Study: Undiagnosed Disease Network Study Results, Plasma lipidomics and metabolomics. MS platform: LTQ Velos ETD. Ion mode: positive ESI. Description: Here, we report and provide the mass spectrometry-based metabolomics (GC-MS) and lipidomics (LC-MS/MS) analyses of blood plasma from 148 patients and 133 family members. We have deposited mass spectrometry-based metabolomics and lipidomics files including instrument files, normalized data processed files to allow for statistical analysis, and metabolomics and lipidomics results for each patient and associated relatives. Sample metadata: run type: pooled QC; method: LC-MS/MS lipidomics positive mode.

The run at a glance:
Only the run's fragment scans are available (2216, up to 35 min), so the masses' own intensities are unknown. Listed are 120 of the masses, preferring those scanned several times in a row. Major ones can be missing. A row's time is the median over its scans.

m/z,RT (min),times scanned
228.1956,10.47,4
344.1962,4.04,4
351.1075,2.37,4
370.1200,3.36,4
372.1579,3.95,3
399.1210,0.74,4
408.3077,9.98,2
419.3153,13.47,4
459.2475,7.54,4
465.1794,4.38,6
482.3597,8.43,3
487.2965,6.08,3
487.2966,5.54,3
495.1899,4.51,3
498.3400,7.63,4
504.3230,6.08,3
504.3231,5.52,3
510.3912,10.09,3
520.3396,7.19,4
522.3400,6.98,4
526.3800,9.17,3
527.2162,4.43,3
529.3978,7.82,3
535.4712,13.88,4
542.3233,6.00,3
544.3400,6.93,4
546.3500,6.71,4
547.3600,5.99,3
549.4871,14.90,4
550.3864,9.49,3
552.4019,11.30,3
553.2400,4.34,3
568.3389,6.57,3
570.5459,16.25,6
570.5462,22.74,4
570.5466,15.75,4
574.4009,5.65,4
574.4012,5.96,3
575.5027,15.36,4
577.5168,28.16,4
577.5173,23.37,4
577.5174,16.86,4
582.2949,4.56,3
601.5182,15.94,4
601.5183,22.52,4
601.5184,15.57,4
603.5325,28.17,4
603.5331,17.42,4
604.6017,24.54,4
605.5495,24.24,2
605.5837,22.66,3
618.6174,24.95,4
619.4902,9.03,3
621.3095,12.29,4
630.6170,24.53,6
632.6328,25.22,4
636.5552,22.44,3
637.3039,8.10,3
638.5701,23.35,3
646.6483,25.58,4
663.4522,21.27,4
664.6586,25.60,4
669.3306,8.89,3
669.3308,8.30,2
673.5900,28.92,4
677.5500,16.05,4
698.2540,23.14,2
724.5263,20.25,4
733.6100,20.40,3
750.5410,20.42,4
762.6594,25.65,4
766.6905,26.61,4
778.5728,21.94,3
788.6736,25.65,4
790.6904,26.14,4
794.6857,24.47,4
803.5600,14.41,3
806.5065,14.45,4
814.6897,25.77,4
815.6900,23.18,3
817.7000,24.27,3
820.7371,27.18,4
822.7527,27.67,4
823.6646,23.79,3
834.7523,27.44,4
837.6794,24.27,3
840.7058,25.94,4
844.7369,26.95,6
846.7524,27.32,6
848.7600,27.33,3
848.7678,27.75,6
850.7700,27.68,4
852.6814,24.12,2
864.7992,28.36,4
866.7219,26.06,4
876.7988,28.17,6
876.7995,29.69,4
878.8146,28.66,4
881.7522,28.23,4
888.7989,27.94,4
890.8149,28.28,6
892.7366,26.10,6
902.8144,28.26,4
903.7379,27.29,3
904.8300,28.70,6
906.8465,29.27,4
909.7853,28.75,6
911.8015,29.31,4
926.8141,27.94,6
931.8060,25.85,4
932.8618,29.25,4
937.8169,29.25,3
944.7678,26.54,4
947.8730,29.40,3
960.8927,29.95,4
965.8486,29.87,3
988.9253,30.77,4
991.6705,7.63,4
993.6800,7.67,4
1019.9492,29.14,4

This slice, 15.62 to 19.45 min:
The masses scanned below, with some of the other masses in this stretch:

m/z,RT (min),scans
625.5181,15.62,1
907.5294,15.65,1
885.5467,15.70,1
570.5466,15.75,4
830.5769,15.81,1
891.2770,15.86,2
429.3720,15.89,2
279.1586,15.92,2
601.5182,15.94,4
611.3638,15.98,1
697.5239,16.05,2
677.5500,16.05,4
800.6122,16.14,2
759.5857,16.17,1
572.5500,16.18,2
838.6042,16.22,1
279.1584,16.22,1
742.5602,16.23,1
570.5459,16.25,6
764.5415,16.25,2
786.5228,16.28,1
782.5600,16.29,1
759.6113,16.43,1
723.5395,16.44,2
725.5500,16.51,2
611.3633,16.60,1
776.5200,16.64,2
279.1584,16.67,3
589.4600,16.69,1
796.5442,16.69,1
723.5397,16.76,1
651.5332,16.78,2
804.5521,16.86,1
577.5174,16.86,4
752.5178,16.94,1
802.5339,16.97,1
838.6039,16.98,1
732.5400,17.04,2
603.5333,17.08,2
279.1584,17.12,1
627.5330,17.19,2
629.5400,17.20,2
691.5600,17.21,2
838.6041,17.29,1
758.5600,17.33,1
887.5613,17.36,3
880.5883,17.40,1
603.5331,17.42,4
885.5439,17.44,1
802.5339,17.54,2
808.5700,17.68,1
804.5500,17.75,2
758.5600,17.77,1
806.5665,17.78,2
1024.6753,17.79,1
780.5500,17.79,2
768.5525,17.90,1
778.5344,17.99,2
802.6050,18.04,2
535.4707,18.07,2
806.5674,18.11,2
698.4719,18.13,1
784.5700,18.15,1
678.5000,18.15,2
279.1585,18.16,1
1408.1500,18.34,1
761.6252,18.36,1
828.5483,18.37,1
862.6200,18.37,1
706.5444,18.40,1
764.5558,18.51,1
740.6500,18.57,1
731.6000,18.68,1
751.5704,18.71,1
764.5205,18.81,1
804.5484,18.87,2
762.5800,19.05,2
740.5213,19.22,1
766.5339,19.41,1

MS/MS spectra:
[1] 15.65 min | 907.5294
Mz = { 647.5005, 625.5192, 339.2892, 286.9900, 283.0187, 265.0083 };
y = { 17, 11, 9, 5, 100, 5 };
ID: Likely formula C47H81O13P ([M+Na]+, ion C47H81NaO13P+). Class: Glycerophospholipids.
Assigned peaks:
- m/z 265.0083 C6H11NaO8P+
- m/z 283.0187 C6H13NaO9P+
- m/z 339.2892 C21H39O3+
- m/z 625.5192 C41H69O4+

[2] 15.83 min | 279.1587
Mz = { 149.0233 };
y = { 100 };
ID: Likely formula C16H22O4 ([M+H]+, ion C16H23O4+). Class: Benzene and substituted derivatives.
Assigned peaks:
- m/z 149.0233 C8H5O3+

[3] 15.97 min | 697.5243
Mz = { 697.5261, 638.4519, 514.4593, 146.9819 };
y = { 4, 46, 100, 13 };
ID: [M+Na]+ of SM 32:1;O2, C37H75N2O6P.
Assigned peaks:
- m/z 146.9819 C2H5NaO4P+
- m/z 638.4519 C34H66NNaO6P+
- m/z 697.5261 C37H75N2NaO6P+ (precursor)

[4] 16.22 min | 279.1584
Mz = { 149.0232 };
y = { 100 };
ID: Likely formula C16H22O4 ([M+H]+, ion C16H23O4+). Class: Benzene and substituted derivatives.
Assigned peaks:
- m/z 149.0232 C8H5O3+
Structure candidates for C16H22O4 [M+H]+, most likely first:
- Dibutyl phthalate, CCCCOC(=O)c1ccccc1C(=O)OCCCC (0.27)
- Diisobutyl phthalate, CC(C)COC(=O)c1ccccc1C(=O)OCC(C)C (0.07)
- Octyl hydrogen phthalate, CCCCCCCCOC(=O)c1ccccc1C(=O)O (0.07)
- none of these (0.59)

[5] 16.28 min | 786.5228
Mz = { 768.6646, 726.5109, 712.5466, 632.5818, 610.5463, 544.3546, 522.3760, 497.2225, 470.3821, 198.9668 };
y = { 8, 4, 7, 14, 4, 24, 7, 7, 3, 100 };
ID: Tentative composition C40H78NNaO10P+. This ion alone may not settle the call.
Assigned peaks:
- m/z 522.3760 C28H53NNaO6+
- m/z 632.5818 C37H78NO6+

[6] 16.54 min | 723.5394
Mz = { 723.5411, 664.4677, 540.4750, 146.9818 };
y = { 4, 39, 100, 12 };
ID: Tentatively the lipid SM 34:2;O2 (C39H77N2O6P, [M+Na]+).
Assigned peaks:
- m/z 146.9818 C2H5NaO4P+
- m/z 664.4677 C36H68NNaO6P+
- m/z 723.5411 C39H77N2NaO6P+ (precursor)

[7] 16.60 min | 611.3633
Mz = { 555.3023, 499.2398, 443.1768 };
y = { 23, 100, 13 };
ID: Tentative composition C40H52O3P+. Class: Benzene and substituted derivatives.
Assigned peaks:
- m/z 443.1768 C28H28O3P+
- m/z 499.2398 C32H36O3P+
- m/z 555.3023 C36H44O3P+
Structure candidates for C40H51O3P [M+H]+, most likely first:
- CC(C)(C)c1ccc(OP(Oc2ccc(-c3ccccc3)cc2)Oc2ccc(C(C)(C)C)cc2C(C)(C)C)c(C(C)(C)C)c1 (in silico) (0.10)
- none of these (0.90)

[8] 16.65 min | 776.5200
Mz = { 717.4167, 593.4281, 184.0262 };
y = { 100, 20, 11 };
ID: Ion formula C42H76NNaO8P+; adduct and structure open. A better scan would help confirm this. Some main peaks are unassigned, so the spectrum may be mixed.

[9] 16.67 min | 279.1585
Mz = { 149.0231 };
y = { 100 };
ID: Likely formula C16H22O4 ([M+H]+, ion C16H23O4+). Class: Benzene and substituted derivatives.
Assigned peaks:
- m/z 149.0231 C8H5O3+
Structure candidates for C16H22O4 [M+H]+, most likely first:
- Dibutyl phthalate, CCCCOC(=O)c1ccccc1C(=O)OCCCC (0.27)
- Diisobutyl phthalate, CC(C)COC(=O)c1ccccc1C(=O)OCC(C)C (0.06)
- Octyl hydrogen phthalate, CCCCCCCCOC(=O)c1ccccc1C(=O)O (0.05)
- none of these (0.62)

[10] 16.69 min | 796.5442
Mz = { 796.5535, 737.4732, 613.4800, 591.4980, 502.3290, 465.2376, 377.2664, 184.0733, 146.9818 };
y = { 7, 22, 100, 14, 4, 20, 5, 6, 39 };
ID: [M+Na]+ of PC 34:2;O, C42H80NO9P.
Assigned peaks:
- m/z 146.9818 C2H5NaO4P+
- m/z 377.2664 C21H38NaO4+
- m/z 465.2376 C23H39NaO6P+
- m/z 737.4732 C39H71NaO9P+
- m/z 796.5535 C42H80NNaO9P+ (precursor)

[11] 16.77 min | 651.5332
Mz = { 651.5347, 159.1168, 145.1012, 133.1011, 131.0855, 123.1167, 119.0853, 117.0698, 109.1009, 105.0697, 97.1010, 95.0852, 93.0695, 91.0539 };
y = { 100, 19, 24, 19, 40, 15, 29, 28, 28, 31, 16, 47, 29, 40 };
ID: Likely formula C43H72O5 ([M+H-H2O]+, ion C43H71O4+). Class: Glycerolipids.
Assigned peaks:
- m/z 91.0539 C7H7+
- m/z 93.0695 C7H9+
- m/z 95.0852 C7H11+
- m/z 97.1010 C7H13+
- m/z 105.0697 C8H9+
- m/z 109.1009 C8H13+
- m/z 117.0698 C9H9+
- m/z 119.0853 C9H11+
- m/z 123.1167 C9H15+
- m/z 131.0855 C10H11+
- m/z 133.1011 C10H13+
- m/z 145.1012 C11H13+
- m/z 159.1168 C12H15+
- m/z 651.5347 C43H71O4+ (precursor)

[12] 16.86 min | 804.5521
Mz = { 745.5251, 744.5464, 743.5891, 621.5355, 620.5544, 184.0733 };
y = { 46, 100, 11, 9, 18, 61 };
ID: phosphatidylcholine; PC 38:7; C46H78NO8P; [M+H]+.
Assigned peaks:
- m/z 184.0733 C5H15NO4P+
- m/z 621.5355 C39H74O3P+
- m/z 744.5464 C45H77O6P+•

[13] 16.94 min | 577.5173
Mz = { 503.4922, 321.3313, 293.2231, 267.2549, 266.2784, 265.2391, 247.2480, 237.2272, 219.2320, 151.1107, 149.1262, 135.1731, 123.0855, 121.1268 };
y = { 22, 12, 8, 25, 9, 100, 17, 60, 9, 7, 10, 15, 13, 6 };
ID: Ion formula C37H69O4+; adduct and structure open. A better scan would help confirm this. Some main peaks are unassigned, so the spectrum may be mixed.

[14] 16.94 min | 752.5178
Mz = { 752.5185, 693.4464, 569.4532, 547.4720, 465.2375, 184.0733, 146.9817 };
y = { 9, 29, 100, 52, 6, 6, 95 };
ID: Likely formula C40H76NO8P ([M+Na]+, ion C40H76NNaO8P+). Class: Glycerophospholipids.
Assigned peaks:
- m/z 146.9817 C2H5NaO4P+
- m/z 465.2375 C23H39NaO6P+
- m/z 547.4720 C35H63O4+
- m/z 693.4464 C37H67NaO8P+
- m/z 752.5185 C40H76NNaO8P+ (precursor)

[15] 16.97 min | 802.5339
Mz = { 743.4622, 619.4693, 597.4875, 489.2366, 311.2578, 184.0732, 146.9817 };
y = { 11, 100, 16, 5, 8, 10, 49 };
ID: Likely formula C44H78NO8P ([M+Na]+, ion C44H78NNaO8P+). Class: Glycerophospholipids.
Assigned peaks:
- m/z 146.9817 C2H5NaO4P+
- m/z 311.2578 C19H35O3+
- m/z 489.2366 C25H39NaO6P+
- m/z 743.4622 C41H69NaO8P+

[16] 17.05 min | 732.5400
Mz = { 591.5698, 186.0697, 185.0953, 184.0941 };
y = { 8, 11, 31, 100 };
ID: Tentative composition C40H77NO8P+. The selected precursor is its M+2 isotope peak.

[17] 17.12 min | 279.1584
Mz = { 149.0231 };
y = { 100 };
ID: Likely formula C16H22O4 ([M+H]+, ion C16H23O4+). Class: Benzene and substituted derivatives.
Assigned peaks:
- m/z 149.0231 C8H5O3+
Structure candidates for C16H22O4 [M+H]+, most likely first:
- Dibutyl phthalate, CCCCOC(=O)c1ccccc1C(=O)OCCCC (0.29)
- Diisobutyl phthalate, CC(C)COC(=O)c1ccccc1C(=O)OCC(C)C (0.07)
- Octyl hydrogen phthalate, CCCCCCCCOC(=O)c1ccccc1C(=O)O (0.07)
- none of these (0.57)

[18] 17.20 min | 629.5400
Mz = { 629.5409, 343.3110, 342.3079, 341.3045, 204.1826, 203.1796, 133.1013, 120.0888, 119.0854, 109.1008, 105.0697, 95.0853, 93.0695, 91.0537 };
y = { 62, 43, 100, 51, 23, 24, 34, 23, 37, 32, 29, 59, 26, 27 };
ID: Tentative composition C41H71O4+. Class: Glycerolipids. The selected precursor is its M+2 isotope peak.

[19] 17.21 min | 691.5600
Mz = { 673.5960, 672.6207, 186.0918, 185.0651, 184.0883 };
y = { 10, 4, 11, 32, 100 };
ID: Likely inorganic or metal-containing ion. A better scan would help confirm this.

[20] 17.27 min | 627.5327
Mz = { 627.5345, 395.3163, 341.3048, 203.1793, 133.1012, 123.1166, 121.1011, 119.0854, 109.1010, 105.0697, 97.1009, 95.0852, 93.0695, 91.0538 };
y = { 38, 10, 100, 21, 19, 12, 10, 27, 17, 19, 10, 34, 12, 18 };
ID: Tentative composition C41H71O4+.
Assigned peaks:
- m/z 91.0538 C7H7+
- m/z 93.0695 C7H9+
- m/z 95.0852 C7H11+
- m/z 97.1009 C7H13+
- m/z 105.0697 C8H9+
- m/z 109.1010 C8H13+
- m/z 119.0854 C9H11+
- m/z 121.1011 C9H13+
- m/z 123.1166 C9H15+
- m/z 133.1012 C10H13+
- m/z 203.1793 C15H23+
- m/z 341.3048 C21H41O3+
- m/z 395.3163 C24H43O4+
- m/z 627.5345 C41H71O4+ (precursor)

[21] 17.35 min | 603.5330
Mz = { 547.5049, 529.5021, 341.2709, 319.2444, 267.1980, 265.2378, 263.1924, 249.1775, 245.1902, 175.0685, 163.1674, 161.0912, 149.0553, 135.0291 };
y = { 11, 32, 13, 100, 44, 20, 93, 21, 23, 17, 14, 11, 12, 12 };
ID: Tentative composition C39H71O4+. A better scan would help confirm this.

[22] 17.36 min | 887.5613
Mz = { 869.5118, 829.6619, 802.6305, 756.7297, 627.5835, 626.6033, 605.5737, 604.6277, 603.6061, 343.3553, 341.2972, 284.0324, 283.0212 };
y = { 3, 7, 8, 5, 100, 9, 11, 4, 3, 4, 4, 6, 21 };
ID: Likely the lipid PI 36:1 (C45H85O13P, [M+Na]+).

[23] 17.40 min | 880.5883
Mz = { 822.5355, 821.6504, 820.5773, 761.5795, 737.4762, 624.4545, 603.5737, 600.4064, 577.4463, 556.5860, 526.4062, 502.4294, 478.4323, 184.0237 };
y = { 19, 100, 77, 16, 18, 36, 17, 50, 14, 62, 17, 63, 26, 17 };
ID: Tentative composition C45H87NO13P+. A better scan would help confirm this.

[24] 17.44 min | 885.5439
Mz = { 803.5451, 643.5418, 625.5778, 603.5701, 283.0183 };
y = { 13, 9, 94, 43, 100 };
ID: Likely formula C45H83O13P ([M+Na]+, ion C45H83NaO13P+). Class: Glycerophospholipids.
Assigned peaks:
- m/z 283.0183 C6H13NaO9P+
- m/z 625.5778 C39H77O5+

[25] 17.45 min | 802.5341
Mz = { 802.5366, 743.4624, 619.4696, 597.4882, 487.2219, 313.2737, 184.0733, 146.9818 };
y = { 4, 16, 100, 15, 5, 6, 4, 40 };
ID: Likely formula C44H78NO8P ([M+Na]+, ion C44H78NNaO8P+). Class: Glycerophospholipids.
Assigned peaks:
- m/z 146.9818 C2H5NaO4P+
- m/z 313.2737 C19H37O3+
- m/z 487.2219 C25H37NaO6P+
- m/z 597.4882 C39H65O4+
- m/z 743.4624 C41H69NaO8P+
- m/z 802.5366 C44H78NNaO8P+ (precursor)

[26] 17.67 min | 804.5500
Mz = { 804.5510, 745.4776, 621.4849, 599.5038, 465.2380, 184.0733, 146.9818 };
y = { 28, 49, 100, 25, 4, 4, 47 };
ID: Likely formula C44H80NO8P ([M+Na]+, ion C44H80NNaO8P+). Class: Glycerophospholipids.
Assigned peaks:
- m/z 146.9818 C2H5NaO4P+
- m/z 599.5038 C39H67O4+
- m/z 745.4776 C41H71NaO8P+
- m/z 804.5510 C44H80NNaO8P+ (precursor)

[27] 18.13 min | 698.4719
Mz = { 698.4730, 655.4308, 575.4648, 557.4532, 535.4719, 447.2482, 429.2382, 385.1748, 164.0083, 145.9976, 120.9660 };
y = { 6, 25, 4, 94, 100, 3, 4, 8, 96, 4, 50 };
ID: Likely formula C36H70NO8P ([M+Na]+, ion C36H70NNaO8P+). Class: Glycerophospholipids.
Assigned peaks:
- m/z 145.9976 C2H6NNaO3P+
- m/z 164.0083 C2H8NNaO4P+
- m/z 385.1748 C17H31NaO6P+
- m/z 535.4719 C34H63O4+
- m/z 557.4532 C34H62NaO4+
- m/z 575.4648 C34H64NaO5+
- m/z 655.4308 C34H65NaO8P+
- m/z 698.4730 C36H70NNaO8P+ (precursor)

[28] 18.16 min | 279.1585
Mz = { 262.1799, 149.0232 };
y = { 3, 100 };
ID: Likely formula C16H22O4 ([M+H]+, ion C16H23O4+). Class: Benzene and substituted derivatives.
Assigned peaks:
- m/z 149.0232 C8H5O3+
Structure candidates for C16H22O4 [M+H]+, most likely first:
- Diisobutyl phthalate, CC(C)COC(=O)c1ccccc1C(=O)OCC(C)C (0.29)
- Dibutyl phthalate, CCCCOC(=O)c1ccccc1C(=O)OCCCC (0.07)
- Octyl hydrogen phthalate, CCCCCCCCOC(=O)c1ccccc1C(=O)O (0.06)
- none of these (0.58)

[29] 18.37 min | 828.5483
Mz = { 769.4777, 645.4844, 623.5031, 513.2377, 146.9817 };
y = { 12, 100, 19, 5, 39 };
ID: Likely formula C46H80NO8P ([M+Na]+, ion C46H80NNaO8P+). Class: Glycerophospholipids.
Assigned peaks:
- m/z 146.9817 C2H5NaO4P+
- m/z 513.2377 C27H39NaO6P+
- m/z 769.4777 C43H71NaO8P+

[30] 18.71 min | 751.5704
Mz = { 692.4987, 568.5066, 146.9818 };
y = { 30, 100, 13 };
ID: [M+Na]+ of SM 36:2;O2, C41H81N2O6P.
Assigned peaks:
- m/z 146.9818 C2H5NaO4P+
- m/z 692.4987 C38H72NNaO6P+

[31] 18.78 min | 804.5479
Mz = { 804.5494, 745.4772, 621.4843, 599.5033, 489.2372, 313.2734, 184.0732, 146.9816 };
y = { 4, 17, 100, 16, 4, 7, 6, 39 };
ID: Likely formula C44H80NO8P ([M+Na]+, ion C44H80NNaO8P+). Class: Glycerophospholipids.
Assigned peaks:
- m/z 146.9816 C2H5NaO4P+
- m/z 313.2734 C19H37O3+
- m/z 489.2372 C25H39NaO6P+
- m/z 599.5033 C39H67O4+
- m/z 745.4772 C41H71NaO8P+
- m/z 804.5494 C44H80NNaO8P+ (precursor)

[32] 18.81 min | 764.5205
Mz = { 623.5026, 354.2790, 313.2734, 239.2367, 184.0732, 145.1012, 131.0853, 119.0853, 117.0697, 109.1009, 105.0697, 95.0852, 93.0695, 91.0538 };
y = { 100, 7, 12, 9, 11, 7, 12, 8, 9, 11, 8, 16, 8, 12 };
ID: Ion formula C43H75NO8P+; adduct and structure open. Class: Glycerophospholipids.
Assigned peaks:
- m/z 91.0538 C7H7+
- m/z 93.0695 C7H9+
- m/z 95.0852 C7H11+
- m/z 105.0697 C8H9+
- m/z 109.1009 C8H13+
- m/z 117.0697 C9H9+
- m/z 119.0853 C9H11+
- m/z 131.0853 C10H11+
- m/z 145.1012 C11H13+
- m/z 184.0732 C5H15NO4P+
- m/z 239.2367 C16H31O+
- m/z 313.2734 C19H37O3+
- m/z 354.2790 C24H36NO+
- m/z 623.5026 C41H67O4+

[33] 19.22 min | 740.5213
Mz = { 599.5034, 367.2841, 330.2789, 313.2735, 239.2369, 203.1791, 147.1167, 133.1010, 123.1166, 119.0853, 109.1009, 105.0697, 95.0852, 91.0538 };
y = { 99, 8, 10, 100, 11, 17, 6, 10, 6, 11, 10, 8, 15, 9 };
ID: Ion formula C41H75NO8P+; adduct and structure open. Class: Glycerophospholipids.
Assigned peaks:
- m/z 91.0538 C7H7+
- m/z 95.0852 C7H11+
- m/z 105.0697 C8H9+
- m/z 109.1009 C8H13+
- m/z 119.0853 C9H11+
- m/z 123.1166 C9H15+
- m/z 133.1010 C10H13+
- m/z 147.1167 C11H15+
- m/z 203.1791 C15H23+
- m/z 239.2369 C16H31O+
- m/z 313.2735 C19H37O3+
- m/z 330.2789 C22H36NO+
- m/z 367.2841 C22H39O4+
- m/z 599.5034 C39H67O4+

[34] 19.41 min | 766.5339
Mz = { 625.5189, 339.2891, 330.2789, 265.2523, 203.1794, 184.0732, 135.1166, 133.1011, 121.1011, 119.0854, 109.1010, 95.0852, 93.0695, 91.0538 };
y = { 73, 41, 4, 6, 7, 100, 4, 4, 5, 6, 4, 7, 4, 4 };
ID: Ion formula C43H77NO8P+; adduct and structure open. Class: Glycerophospholipids.
Assigned peaks:
- m/z 91.0538 C7H7+
- m/z 95.0852 C7H11+
- m/z 109.1010 C8H13+
- m/z 119.0854 C9H11+
- m/z 121.1011 C9H13+
- m/z 133.1011 C10H13+
- m/z 135.1166 C10H15+
- m/z 184.0732 C5H15NO4P+
- m/z 203.1794 C15H23+
- m/z 265.2523 C18H33O+
- m/z 339.2891 C21H39O3+
- m/z 625.5189 C41H69O4+

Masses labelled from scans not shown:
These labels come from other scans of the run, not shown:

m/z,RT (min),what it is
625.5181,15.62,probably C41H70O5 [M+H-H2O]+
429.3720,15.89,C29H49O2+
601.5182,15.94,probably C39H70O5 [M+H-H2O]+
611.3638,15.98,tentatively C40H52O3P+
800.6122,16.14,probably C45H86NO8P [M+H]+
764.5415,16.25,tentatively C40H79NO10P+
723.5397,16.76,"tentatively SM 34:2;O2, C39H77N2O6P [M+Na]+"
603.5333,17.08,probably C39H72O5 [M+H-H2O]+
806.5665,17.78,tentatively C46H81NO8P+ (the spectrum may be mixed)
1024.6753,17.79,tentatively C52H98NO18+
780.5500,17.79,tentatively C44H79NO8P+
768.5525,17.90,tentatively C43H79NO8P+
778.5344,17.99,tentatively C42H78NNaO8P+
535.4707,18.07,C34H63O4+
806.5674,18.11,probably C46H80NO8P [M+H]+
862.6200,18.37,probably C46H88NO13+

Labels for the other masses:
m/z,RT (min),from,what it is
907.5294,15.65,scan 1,probably C47H81O13P [M+Na]+
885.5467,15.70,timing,probably [M+H]+ of the molecule that gives 907.5294 (C47H81O13P)
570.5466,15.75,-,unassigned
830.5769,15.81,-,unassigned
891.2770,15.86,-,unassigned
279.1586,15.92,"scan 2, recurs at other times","probably C16H22O4 [M+H]+ (perhaps background, or a peak's tail)"
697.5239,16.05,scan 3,"SM 32:1;O2, C37H75N2O6P [M+Na]+"
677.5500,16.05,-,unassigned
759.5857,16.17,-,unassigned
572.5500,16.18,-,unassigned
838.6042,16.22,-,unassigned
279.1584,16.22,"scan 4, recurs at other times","probably C16H22O4 [M+H]+ (perhaps background, or a peak's tail)"
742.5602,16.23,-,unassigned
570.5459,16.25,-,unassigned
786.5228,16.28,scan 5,tentatively C40H78NNaO10P+
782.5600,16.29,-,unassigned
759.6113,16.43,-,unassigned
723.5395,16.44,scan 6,"tentatively SM 34:2;O2, C39H77N2O6P [M+Na]+"
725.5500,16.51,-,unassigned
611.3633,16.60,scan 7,tentatively C40H52O3P+
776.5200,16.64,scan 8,probably C42H76NNaO8P+ (the spectrum may be mixed)
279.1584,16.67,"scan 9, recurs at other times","probably C16H22O4 [M+H]+ (perhaps background, or a peak's tail)"
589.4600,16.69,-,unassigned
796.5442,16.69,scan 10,"PC 34:2;O, C42H80NO9P [M+Na]+"
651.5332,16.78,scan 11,probably C43H72O5 [M+H-H2O]+
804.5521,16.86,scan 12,"PC 38:7, C46H78NO8P [M+H]+"
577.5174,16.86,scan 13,probably C37H69O4+ (the spectrum may be mixed)
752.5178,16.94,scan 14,probably C40H76NO8P [M+Na]+
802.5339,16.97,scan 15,probably C44H78NO8P [M+Na]+
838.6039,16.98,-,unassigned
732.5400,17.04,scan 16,perhaps an isotope peak of C40H77NO8P+
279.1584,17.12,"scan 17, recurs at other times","probably C16H22O4 [M+H]+ (perhaps background, or a peak's tail)"
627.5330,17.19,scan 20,tentatively C41H71O4+
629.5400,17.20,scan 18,perhaps an isotope peak of C41H71O4+
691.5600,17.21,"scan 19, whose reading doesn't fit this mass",unassigned
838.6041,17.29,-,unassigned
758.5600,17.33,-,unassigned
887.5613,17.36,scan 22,"likely PI 36:1, C45H85O13P [M+Na]+"
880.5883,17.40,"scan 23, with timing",probably [M+NH4]+ of the molecule that gives 885.5439 (C45H83O13P)
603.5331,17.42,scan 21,tentatively C39H71O4+
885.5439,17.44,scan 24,probably C45H83O13P [M+Na]+
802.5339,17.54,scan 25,probably C44H78NO8P [M+Na]+
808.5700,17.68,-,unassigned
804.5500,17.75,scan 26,probably C44H80NO8P [M+Na]+
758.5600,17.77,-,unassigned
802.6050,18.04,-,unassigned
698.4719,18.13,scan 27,probably C36H70NO8P [M+Na]+
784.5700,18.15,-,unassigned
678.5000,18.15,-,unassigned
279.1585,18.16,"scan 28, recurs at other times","probably C16H22O4 [M+H]+ (perhaps background, or a peak's tail)"
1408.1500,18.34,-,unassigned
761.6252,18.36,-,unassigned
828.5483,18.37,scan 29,probably C46H80NO8P [M+Na]+
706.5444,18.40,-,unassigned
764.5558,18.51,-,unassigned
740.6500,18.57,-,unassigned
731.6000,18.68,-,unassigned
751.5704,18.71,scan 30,"SM 36:2;O2, C41H81N2O6P [M+Na]+"
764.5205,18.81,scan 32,C43H75NO8P+
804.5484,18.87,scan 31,probably C44H80NO8P [M+Na]+
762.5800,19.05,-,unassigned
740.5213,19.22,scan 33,C41H75NO8P+
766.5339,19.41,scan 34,C43H77NO8P+

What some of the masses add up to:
- At 15.65 min, 2 masses probably come from one molecule, C47H81O13P: 907.5294 [M+Na]+ and 885.5467 [M+H]+.
- At 17.44 min, 2 masses probably come from one molecule, C45H83O13P: 885.5439 [M+Na]+ and 880.5883 [M+NH4]+.